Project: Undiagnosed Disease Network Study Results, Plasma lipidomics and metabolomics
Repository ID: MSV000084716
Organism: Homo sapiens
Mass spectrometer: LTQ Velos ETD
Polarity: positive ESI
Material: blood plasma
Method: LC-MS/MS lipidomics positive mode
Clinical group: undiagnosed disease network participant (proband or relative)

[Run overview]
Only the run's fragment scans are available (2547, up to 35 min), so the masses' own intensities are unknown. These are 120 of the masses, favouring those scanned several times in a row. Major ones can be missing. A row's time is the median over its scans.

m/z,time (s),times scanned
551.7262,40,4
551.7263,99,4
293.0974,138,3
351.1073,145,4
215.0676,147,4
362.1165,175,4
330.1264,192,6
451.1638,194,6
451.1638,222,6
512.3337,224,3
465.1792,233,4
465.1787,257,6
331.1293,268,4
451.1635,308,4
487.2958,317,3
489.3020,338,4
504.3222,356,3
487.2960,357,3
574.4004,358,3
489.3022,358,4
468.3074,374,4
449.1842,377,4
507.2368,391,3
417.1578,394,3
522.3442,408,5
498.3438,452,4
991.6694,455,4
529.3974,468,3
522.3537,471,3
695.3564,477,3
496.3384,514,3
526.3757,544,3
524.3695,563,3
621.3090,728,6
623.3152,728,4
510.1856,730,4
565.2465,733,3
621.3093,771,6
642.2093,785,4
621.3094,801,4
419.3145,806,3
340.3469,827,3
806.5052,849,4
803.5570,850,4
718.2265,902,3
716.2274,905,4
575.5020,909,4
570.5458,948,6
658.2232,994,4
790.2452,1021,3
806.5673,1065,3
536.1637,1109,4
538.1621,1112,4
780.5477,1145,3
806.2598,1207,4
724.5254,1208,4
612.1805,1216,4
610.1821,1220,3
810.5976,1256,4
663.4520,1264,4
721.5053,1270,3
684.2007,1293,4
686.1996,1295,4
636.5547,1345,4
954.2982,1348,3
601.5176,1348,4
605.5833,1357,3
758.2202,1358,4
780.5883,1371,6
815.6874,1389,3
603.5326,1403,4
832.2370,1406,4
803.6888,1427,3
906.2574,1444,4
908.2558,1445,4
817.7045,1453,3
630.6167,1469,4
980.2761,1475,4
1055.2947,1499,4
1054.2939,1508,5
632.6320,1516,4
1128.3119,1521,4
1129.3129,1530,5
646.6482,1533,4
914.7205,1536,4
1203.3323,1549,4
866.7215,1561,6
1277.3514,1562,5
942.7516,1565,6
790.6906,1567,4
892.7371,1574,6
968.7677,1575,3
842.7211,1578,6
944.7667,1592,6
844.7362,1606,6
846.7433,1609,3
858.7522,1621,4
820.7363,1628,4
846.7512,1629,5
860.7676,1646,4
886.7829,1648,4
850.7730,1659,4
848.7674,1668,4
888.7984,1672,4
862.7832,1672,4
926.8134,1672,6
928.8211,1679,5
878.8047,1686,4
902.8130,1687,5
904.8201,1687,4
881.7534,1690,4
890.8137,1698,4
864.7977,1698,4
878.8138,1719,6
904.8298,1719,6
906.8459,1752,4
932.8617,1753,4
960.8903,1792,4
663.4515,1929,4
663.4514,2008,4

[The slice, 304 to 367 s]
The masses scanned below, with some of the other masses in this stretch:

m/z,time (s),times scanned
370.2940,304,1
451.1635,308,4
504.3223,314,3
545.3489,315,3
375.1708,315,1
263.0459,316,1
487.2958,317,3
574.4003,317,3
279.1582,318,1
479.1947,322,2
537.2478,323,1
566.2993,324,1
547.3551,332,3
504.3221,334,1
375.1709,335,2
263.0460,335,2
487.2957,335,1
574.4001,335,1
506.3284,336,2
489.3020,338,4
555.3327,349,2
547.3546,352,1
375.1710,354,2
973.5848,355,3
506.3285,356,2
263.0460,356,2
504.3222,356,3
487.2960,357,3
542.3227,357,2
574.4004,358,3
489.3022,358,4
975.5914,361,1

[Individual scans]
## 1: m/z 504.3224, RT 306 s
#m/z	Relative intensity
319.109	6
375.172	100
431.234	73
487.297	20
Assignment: Tentative composition C29H47NO4P+.
Fragment ions: 487.297 = C29H44O4P+ (NH3 lost) | 431.234 = C25H36O4P+ (C4H11N lost) | 375.172 = C21H28O4P+ | 319.109 = C17H20O4P+
Chance of each structure for C29H43O4P [M+NH4]+: CC(C)(C)c1cc2c(c(C(C)(C)C)c1)OP(=O)(O)Oc1c(cc(C(C)(C)C)cc1C(C)(C)C)C2 0.47 | none of these 0.53

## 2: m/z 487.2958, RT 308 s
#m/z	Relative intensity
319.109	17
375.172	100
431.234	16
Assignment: [M+H]+ of C29H43O4P; best candidate, uncertain: CC(C)(C)c1cc2c(c(C(C)(C)C)c1)OP(=O)(O)Oc1c(cc(C(C)(C)C)cc1C(C)(C)C)C2.
Fragment ions: 431.234 = C25H36O4P+ (C4H8 lost) | 375.172 = C21H28O4P+ | 319.109 = C17H20O4P+
Chance of each structure for C29H43O4P [M+H]+: CC(C)(C)c1cc2c(c(C(C)(C)C)c1)OP(=O)(O)Oc1c(cc(C(C)(C)C)cc1C(C)(C)C)C2 0.53 | CC(C)(C)c1ccc2c(C(C)(C)C)c1Cc1c(C(C)(C)C)ccc(c1C(C)(C)C)OP(=O)(O)O2 0.04 | COP1(=O)Oc2c(cc(C(C)(C)C)cc2C(C)(C)C)-c2cc(C(C)(C)C)cc(C(C)(C)C)c2O1 0.04 | CC(C)(C)c1cc2c(c(C(C)(C)C)c1)Cc1c(cc(C(C)(C)C)cc1C(C)(C)C)OP(=O)(O)O2 0.04 | none of these 0.35

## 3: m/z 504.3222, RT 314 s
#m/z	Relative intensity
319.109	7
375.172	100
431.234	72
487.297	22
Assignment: Comes out with scan 2, and together they fit one molecule, C29H43O4P, as [M+H]+ there and [M+NH4]+ here. The ion is then C29H47NO4P+.
Fragment ions: 487.297 = C29H44O4P+ (NH3 lost) | 431.234 = C25H36O4P+ (C4H11N lost) | 375.172 = C21H28O4P+ | 319.109 = C17H20O4P+
Chance of each structure for C29H43O4P [M+NH4]+: CC(C)(C)c1cc2c(c(C(C)(C)C)c1)OP(=O)(O)Oc1c(cc(C(C)(C)C)cc1C(C)(C)C)C2 0.47 | none of these 0.53

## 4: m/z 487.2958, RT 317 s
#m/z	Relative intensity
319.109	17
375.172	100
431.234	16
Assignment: [M+H]+ of C29H43O4P; best candidate, uncertain: CC(C)(C)c1cc2c(c(C(C)(C)C)c1)OP(=O)(O)Oc1c(cc(C(C)(C)C)cc1C(C)(C)C)C2.
Fragment ions: 431.234 = C25H36O4P+ (C4H8 lost) | 375.172 = C21H28O4P+ | 319.109 = C17H20O4P+
Chance of each structure for C29H43O4P [M+H]+: CC(C)(C)c1cc2c(c(C(C)(C)C)c1)OP(=O)(O)Oc1c(cc(C(C)(C)C)cc1C(C)(C)C)C2 0.53 | CC(C)(C)c1ccc2c(C(C)(C)C)c1Cc1c(C(C)(C)C)ccc(c1C(C)(C)C)OP(=O)(O)O2 0.04 | COP1(=O)Oc2c(cc(C(C)(C)C)cc2C(C)(C)C)-c2cc(C(C)(C)C)cc(C(C)(C)C)c2O1 0.04 | CC(C)(C)c1cc2c(c(C(C)(C)C)c1)Cc1c(cc(C(C)(C)C)cc1C(C)(C)C)OP(=O)(O)O2 0.04 | none of these 0.35

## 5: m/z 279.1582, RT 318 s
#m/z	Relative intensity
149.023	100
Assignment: Ion C16H23O4+, likely [M+H]+ of C16H22O4; structure open. Likely class: Benzene and substituted derivatives.
Fragment ions: 149.023 = C8H5O3+
Chance of each structure for C16H22O4 [M+H]+: Dibutyl phthalate, CCCCOC(=O)c1ccccc1C(=O)OCCCC 0.27 | Diisobutyl phthalate, CC(C)COC(=O)c1ccccc1C(=O)OCC(C)C 0.06 | Octyl hydrogen phthalate, CCCCCCCCOC(=O)c1ccccc1C(=O)O 0.05 | none of these 0.62

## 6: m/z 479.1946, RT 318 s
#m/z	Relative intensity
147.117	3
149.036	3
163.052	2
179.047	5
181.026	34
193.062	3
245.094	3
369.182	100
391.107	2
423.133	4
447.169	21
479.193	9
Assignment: Losses from the precursor: CH4O to 447.169. Formula candidates: C21H37O8P2+, score 0.36.

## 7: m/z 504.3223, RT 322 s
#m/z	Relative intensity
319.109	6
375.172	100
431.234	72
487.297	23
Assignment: This mass peaks at the same time as that of scan 2, and together they fit one molecule, C29H43O4P, as [M+H]+ there and [M+NH4]+ here. That would make the ion C29H47NO4P+.
Fragment ions: 487.297 = C29H44O4P+ (NH3 lost) | 431.234 = C25H36O4P+ (C4H11N lost) | 375.172 = C21H28O4P+ | 319.109 = C17H20O4P+
Chance of each structure for C29H43O4P [M+NH4]+: CC(C)(C)c1cc2c(c(C(C)(C)C)c1)OP(=O)(O)Oc1c(cc(C(C)(C)C)cc1C(C)(C)C)C2 0.47 | none of these 0.53

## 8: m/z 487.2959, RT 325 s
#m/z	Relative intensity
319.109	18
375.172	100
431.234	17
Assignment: [M+H]+ of C29H43O4P; best candidate, uncertain: CC(C)(C)c1cc2c(c(C(C)(C)C)c1)OP(=O)(O)Oc1c(cc(C(C)(C)C)cc1C(C)(C)C)C2.
Fragment ions: 431.234 = C25H36O4P+ (C4H8 lost) | 375.172 = C21H28O4P+ | 319.109 = C17H20O4P+
Chance of each structure for C29H43O4P [M+H]+: CC(C)(C)c1cc2c(c(C(C)(C)C)c1)OP(=O)(O)Oc1c(cc(C(C)(C)C)cc1C(C)(C)C)C2 0.54 | CC(C)(C)c1ccc2c(C(C)(C)C)c1Cc1c(C(C)(C)C)ccc(c1C(C)(C)C)OP(=O)(O)O2 0.04 | COP1(=O)Oc2c(cc(C(C)(C)C)cc2C(C)(C)C)-c2cc(C(C)(C)C)cc(C(C)(C)C)c2O1 0.04 | CC(C)(C)c1cc2c(c(C(C)(C)C)c1)Cc1c(cc(C(C)(C)C)cc1C(C)(C)C)OP(=O)(O)O2 0.04 | none of these 0.34

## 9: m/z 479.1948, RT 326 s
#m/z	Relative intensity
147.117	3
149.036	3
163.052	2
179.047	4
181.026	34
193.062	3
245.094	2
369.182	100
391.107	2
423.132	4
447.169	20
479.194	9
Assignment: Losses from the precursor: CH4O to 447.169. Formula candidates: C21H37O8P2+, score 0.33.

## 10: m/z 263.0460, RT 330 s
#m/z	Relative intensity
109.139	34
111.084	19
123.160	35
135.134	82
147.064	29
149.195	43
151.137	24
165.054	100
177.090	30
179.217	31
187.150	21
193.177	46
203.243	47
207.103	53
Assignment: No annotation.

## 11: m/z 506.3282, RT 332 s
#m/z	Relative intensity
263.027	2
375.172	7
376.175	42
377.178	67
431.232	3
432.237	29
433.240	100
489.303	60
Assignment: Losses from the precursor: NH3 to 489.303. Formula candidates: C29H48NO4S+, score 0.47; C23H49NNaO9+, score 0.09.

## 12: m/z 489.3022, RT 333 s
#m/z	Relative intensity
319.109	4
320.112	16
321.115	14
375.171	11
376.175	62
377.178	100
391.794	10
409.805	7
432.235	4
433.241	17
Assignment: Tentative composition C29H44O4P+. The selected precursor is its M+2 isotope peak.

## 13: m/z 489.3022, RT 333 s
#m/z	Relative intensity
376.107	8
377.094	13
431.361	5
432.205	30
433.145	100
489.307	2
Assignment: Tentative composition C29H44O4P+. The selected precursor is its M+2 isotope peak.

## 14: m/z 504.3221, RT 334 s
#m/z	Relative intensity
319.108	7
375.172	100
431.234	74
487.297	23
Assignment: Tentative composition C29H47NO4P+.
Fragment ions: 487.297 = C29H44O4P+ (NH3 lost) | 431.234 = C25H36O4P+ (C4H11N lost) | 375.172 = C21H28O4P+ | 319.108 = C17H20O4P+
Chance of each structure for C29H43O4P [M+NH4]+: CC(C)(C)c1cc2c(c(C(C)(C)C)c1)OP(=O)(O)Oc1c(cc(C(C)(C)C)cc1C(C)(C)C)C2 0.47 | none of these 0.53

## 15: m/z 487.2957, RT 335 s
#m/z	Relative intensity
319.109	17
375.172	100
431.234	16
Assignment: [M+H]+ of C29H43O4P; best candidate, uncertain: CC(C)(C)c1cc2c(c(C(C)(C)C)c1)OP(=O)(O)Oc1c(cc(C(C)(C)C)cc1C(C)(C)C)C2.
Fragment ions: 431.234 = C25H36O4P+ (C4H8 lost) | 375.172 = C21H28O4P+ | 319.109 = C17H20O4P+
Chance of each structure for C29H43O4P [M+H]+: CC(C)(C)c1cc2c(c(C(C)(C)C)c1)OP(=O)(O)Oc1c(cc(C(C)(C)C)cc1C(C)(C)C)C2 0.53 | CC(C)(C)c1ccc2c(C(C)(C)C)c1Cc1c(C(C)(C)C)ccc(c1C(C)(C)C)OP(=O)(O)O2 0.04 | COP1(=O)Oc2c(cc(C(C)(C)C)cc2C(C)(C)C)-c2cc(C(C)(C)C)cc(C(C)(C)C)c2O1 0.04 | CC(C)(C)c1cc2c(c(C(C)(C)C)c1)Cc1c(cc(C(C)(C)C)cc1C(C)(C)C)OP(=O)(O)O2 0.04 | none of these 0.35

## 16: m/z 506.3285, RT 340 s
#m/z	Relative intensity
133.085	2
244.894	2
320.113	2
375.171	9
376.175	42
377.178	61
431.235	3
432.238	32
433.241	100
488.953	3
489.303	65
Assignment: Losses from the precursor: NH3 to 489.303. Formula candidates: C23H49NNaO9+, score 0.09.

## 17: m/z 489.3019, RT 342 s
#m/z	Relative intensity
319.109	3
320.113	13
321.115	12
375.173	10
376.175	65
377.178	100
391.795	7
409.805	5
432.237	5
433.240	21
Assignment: Tentative composition C29H44O4P+. The selected precursor is its M+2 isotope peak.

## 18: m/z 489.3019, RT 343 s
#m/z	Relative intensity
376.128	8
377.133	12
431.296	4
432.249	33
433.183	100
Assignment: Tentative composition C29H44O4P+. The selected precursor is its M+2 isotope peak.

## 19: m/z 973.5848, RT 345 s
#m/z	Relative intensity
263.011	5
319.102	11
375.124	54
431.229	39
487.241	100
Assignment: Tentative composition C58H87O8P2+. This scan alone may not settle the call.

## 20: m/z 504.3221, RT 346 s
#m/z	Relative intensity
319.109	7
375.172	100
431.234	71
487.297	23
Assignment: Tentative composition C29H47NO4P+.
Fragment ions: 487.297 = C29H44O4P+ (NH3 lost) | 431.234 = C25H36O4P+ (C4H11N lost) | 375.172 = C21H28O4P+ | 319.109 = C17H20O4P+
Chance of each structure for C29H43O4P [M+NH4]+: CC(C)(C)c1cc2c(c(C(C)(C)C)c1)OP(=O)(O)Oc1c(cc(C(C)(C)C)cc1C(C)(C)C)C2 0.47 | none of these 0.53

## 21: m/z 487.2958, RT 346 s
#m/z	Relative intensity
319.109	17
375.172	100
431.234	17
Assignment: [M+H]+ of C29H43O4P; best candidate, uncertain: CC(C)(C)c1cc2c(c(C(C)(C)C)c1)OP(=O)(O)Oc1c(cc(C(C)(C)C)cc1C(C)(C)C)C2. Likely class: Organic phosphoric acids and derivatives.
Fragment ions: 431.234 = C25H36O4P+ (C4H8 lost) | 375.172 = C21H28O4P+ | 319.109 = C17H20O4P+
Chance of each structure for C29H43O4P [M+H]+: CC(C)(C)c1cc2c(c(C(C)(C)C)c1)OP(=O)(O)Oc1c(cc(C(C)(C)C)cc1C(C)(C)C)C2 0.54 | CC(C)(C)c1ccc2c(C(C)(C)C)c1Cc1c(C(C)(C)C)ccc(c1C(C)(C)C)OP(=O)(O)O2 0.04 | COP1(=O)Oc2c(cc(C(C)(C)C)cc2C(C)(C)C)-c2cc(C(C)(C)C)cc(C(C)(C)C)c2O1 0.04 | CC(C)(C)c1cc2c(c(C(C)(C)C)c1)Cc1c(cc(C(C)(C)C)cc1C(C)(C)C)OP(=O)(O)O2 0.04 | none of these 0.34

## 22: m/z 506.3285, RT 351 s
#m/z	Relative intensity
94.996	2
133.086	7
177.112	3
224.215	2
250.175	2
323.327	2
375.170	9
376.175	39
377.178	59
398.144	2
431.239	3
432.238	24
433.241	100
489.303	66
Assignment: Losses from the precursor: NH3 to 489.303. Formula candidates: C29H48NO4S+, score 0.67; C23H49NNaO9+, score 0.14. Under C29H48NO4S+: peaks explained: 489.303 C29H45O4S+, 433.241 C25H37O4S+, 377.178 C21H29O4S+.

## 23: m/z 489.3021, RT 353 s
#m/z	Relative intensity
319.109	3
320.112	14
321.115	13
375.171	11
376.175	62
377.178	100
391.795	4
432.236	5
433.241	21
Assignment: Tentative composition C29H44O4P+. The selected precursor is its M+2 isotope peak.

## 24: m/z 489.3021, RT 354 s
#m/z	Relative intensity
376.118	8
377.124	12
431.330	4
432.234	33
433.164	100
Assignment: Tentative composition C29H44O4P+. The selected precursor is its M+2 isotope peak.

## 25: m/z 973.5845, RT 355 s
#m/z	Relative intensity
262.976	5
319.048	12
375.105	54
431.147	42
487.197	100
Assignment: Tentative composition C58H87O8P2+. This scan alone may not settle the call.

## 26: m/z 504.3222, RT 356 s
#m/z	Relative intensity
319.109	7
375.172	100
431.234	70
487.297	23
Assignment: Appears at about the same time as scan 21, and together they fit one molecule, C29H43O4P, as [M+H]+ there and [M+NH4]+ here. So this ion is probably C29H47NO4P+.
Fragment ions: 487.297 = C29H44O4P+ (NH3 lost) | 431.234 = C25H36O4P+ (C4H11N lost) | 375.172 = C21H28O4P+ | 319.109 = C17H20O4P+
Chance of each structure for C29H43O4P [M+NH4]+: CC(C)(C)c1cc2c(c(C(C)(C)C)c1)OP(=O)(O)Oc1c(cc(C(C)(C)C)cc1C(C)(C)C)C2 0.47 | none of these 0.53

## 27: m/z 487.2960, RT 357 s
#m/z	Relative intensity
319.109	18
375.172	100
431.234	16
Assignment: [M+H]+ of C29H43O4P; best candidate, uncertain: CC(C)(C)c1cc2c(c(C(C)(C)C)c1)OP(=O)(O)Oc1c(cc(C(C)(C)C)cc1C(C)(C)C)C2.
Fragment ions: 431.234 = C25H36O4P+ (C4H8 lost) | 375.172 = C21H28O4P+ | 319.109 = C17H20O4P+
Chance of each structure for C29H43O4P [M+H]+: CC(C)(C)c1cc2c(c(C(C)(C)C)c1)OP(=O)(O)Oc1c(cc(C(C)(C)C)cc1C(C)(C)C)C2 0.53 | CC(C)(C)c1ccc2c(C(C)(C)C)c1Cc1c(C(C)(C)C)ccc(c1C(C)(C)C)OP(=O)(O)O2 0.04 | COP1(=O)Oc2c(cc(C(C)(C)C)cc2C(C)(C)C)-c2cc(C(C)(C)C)cc(C(C)(C)C)c2O1 0.04 | CC(C)(C)c1cc2c(c(C(C)(C)C)c1)Cc1c(cc(C(C)(C)C)cc1C(C)(C)C)OP(=O)(O)O2 0.04 | none of these 0.35

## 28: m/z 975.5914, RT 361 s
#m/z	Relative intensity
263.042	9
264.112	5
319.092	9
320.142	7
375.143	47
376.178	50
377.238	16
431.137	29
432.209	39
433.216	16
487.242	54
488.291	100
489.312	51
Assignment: Tentative composition C58H87O8P2+. The selected precursor is its M+2 isotope peak.

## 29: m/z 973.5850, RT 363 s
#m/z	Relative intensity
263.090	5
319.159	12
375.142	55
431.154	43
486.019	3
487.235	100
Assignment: Tentative composition C58H87O8P2+. This scan alone may not settle the call.
Fragment ions: 487.235 = C24H41O6P2+ | 319.159 = C15H29O3P2+

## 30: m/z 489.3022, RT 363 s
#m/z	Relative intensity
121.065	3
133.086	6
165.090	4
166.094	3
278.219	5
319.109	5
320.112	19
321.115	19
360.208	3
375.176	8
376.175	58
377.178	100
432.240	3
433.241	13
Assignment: Tentative composition C29H44O4P+. The selected precursor is its M+2 isotope peak.

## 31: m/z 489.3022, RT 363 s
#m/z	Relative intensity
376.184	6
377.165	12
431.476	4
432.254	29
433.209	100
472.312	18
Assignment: Tentative composition C29H44O4P+. The selected precursor is its M+2 isotope peak.

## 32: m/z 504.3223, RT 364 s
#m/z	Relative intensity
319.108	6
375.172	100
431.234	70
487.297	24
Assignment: This mass peaks at the same time as that of scan 21, and the two masses fit one molecule, C29H43O4P, as [M+H]+ there and [M+NH4]+ here. The ion is then C29H47NO4P+.
Fragment ions: 487.297 = C29H44O4P+ (NH3 lost) | 431.234 = C25H36O4P+ (C4H11N lost) | 375.172 = C21H28O4P+ | 319.108 = C17H20O4P+
Chance of each structure for C29H43O4P [M+NH4]+: CC(C)(C)c1cc2c(c(C(C)(C)C)c1)OP(=O)(O)Oc1c(cc(C(C)(C)C)cc1C(C)(C)C)C2 0.47 | none of these 0.53

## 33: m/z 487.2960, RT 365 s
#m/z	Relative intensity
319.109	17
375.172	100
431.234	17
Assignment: [M+H]+ of C29H43O4P; best candidate, uncertain: CC(C)(C)c1cc2c(c(C(C)(C)C)c1)OP(=O)(O)Oc1c(cc(C(C)(C)C)cc1C(C)(C)C)C2.
Fragment ions: 431.234 = C25H36O4P+ (C4H8 lost) | 375.172 = C21H28O4P+ | 319.109 = C17H20O4P+
Chance of each structure for C29H43O4P [M+H]+: CC(C)(C)c1cc2c(c(C(C)(C)C)c1)OP(=O)(O)Oc1c(cc(C(C)(C)C)cc1C(C)(C)C)C2 0.53 | CC(C)(C)c1ccc2c(C(C)(C)C)c1Cc1c(C(C)(C)C)ccc(c1C(C)(C)C)OP(=O)(O)O2 0.04 | COP1(=O)Oc2c(cc(C(C)(C)C)cc2C(C)(C)C)-c2cc(C(C)(C)C)cc(C(C)(C)C)c2O1 0.04 | CC(C)(C)c1cc2c(c(C(C)(C)C)c1)Cc1c(cc(C(C)(C)C)cc1C(C)(C)C)OP(=O)(O)O2 0.04 | none of these 0.35

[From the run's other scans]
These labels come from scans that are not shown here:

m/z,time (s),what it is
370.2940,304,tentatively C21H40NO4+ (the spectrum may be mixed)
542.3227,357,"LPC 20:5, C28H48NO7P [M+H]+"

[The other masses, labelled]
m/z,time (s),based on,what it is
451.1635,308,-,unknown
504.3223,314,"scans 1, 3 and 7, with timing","probably [M+NH4]+ of the molecule that gives 487.2958 (C29H43O4P), usually a lab contaminant"
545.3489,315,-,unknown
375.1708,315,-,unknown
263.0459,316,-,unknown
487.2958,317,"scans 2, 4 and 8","tentatively CC(C)(C)c1cc2c(c(C(C)(C)C)c1)OP(=O)(O)Oc1c(cc(C(C)(C)C)cc1C(C)(C)C)C2, C29H43O4P [M+H]+, usually a lab contaminant"
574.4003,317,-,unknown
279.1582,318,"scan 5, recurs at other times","probably C16H22O4 [M+H]+ (perhaps background, or a peak's tail)"
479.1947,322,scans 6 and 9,unknown
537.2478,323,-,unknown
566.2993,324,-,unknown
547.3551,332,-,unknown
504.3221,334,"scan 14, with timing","probably [M+NH4]+ of the molecule that gives 487.2957 (C29H43O4P), usually a lab contaminant"
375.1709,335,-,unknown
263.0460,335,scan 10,unknown
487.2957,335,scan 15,"tentatively CC(C)(C)c1cc2c(c(C(C)(C)C)c1)OP(=O)(O)Oc1c(cc(C(C)(C)C)cc1C(C)(C)C)C2, C29H43O4P [M+H]+, usually a lab contaminant"
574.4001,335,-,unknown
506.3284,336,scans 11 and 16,unknown
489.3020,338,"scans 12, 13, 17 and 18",perhaps an isotope peak of C29H44O4P+
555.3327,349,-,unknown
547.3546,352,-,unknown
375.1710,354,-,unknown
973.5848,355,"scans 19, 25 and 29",tentatively C58H87O8P2+
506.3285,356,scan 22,unknown
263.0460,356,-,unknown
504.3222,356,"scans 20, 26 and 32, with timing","probably [M+NH4]+ of the molecule that gives 487.2960 (C29H43O4P), usually a lab contaminant"
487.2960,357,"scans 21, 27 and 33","tentatively CC(C)(C)c1cc2c(c(C(C)(C)C)c1)OP(=O)(O)Oc1c(cc(C(C)(C)C)cc1C(C)(C)C)C2, C29H43O4P [M+H]+, usually a lab contaminant"
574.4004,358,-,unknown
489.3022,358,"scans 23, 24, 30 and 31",perhaps an isotope peak of C29H44O4P+
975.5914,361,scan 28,perhaps an isotope peak of C58H87O8P2+

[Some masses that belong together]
- At 317 s, 2 masses probably come from one molecule, tentatively CC(C)(C)c1cc2c(c(C(C)(C)C)c1)OP(=O)(O)Oc1c(cc(C(C)(C)C)cc1C(C)(C)C)C2 (C29H43O4P), usually a lab contaminant: 487.2958 [M+H]+ and 504.3223 [M+NH4]+.
- At 335 s, 2 masses probably come from one molecule, tentatively CC(C)(C)c1cc2c(c(C(C)(C)C)c1)OP(=O)(O)Oc1c(cc(C(C)(C)C)cc1C(C)(C)C)C2 (C29H43O4P), usually a lab contaminant: 487.2957 [M+H]+ and 504.3221 [M+NH4]+.
- At 357 s, 2 masses probably come from one molecule, tentatively CC(C)(C)c1cc2c(c(C(C)(C)C)c1)OP(=O)(O)Oc1c(cc(C(C)(C)C)cc1C(C)(C)C)C2 (C29H43O4P), usually a lab contaminant: 487.2960 [M+H]+ and 504.3222 [M+NH4]+.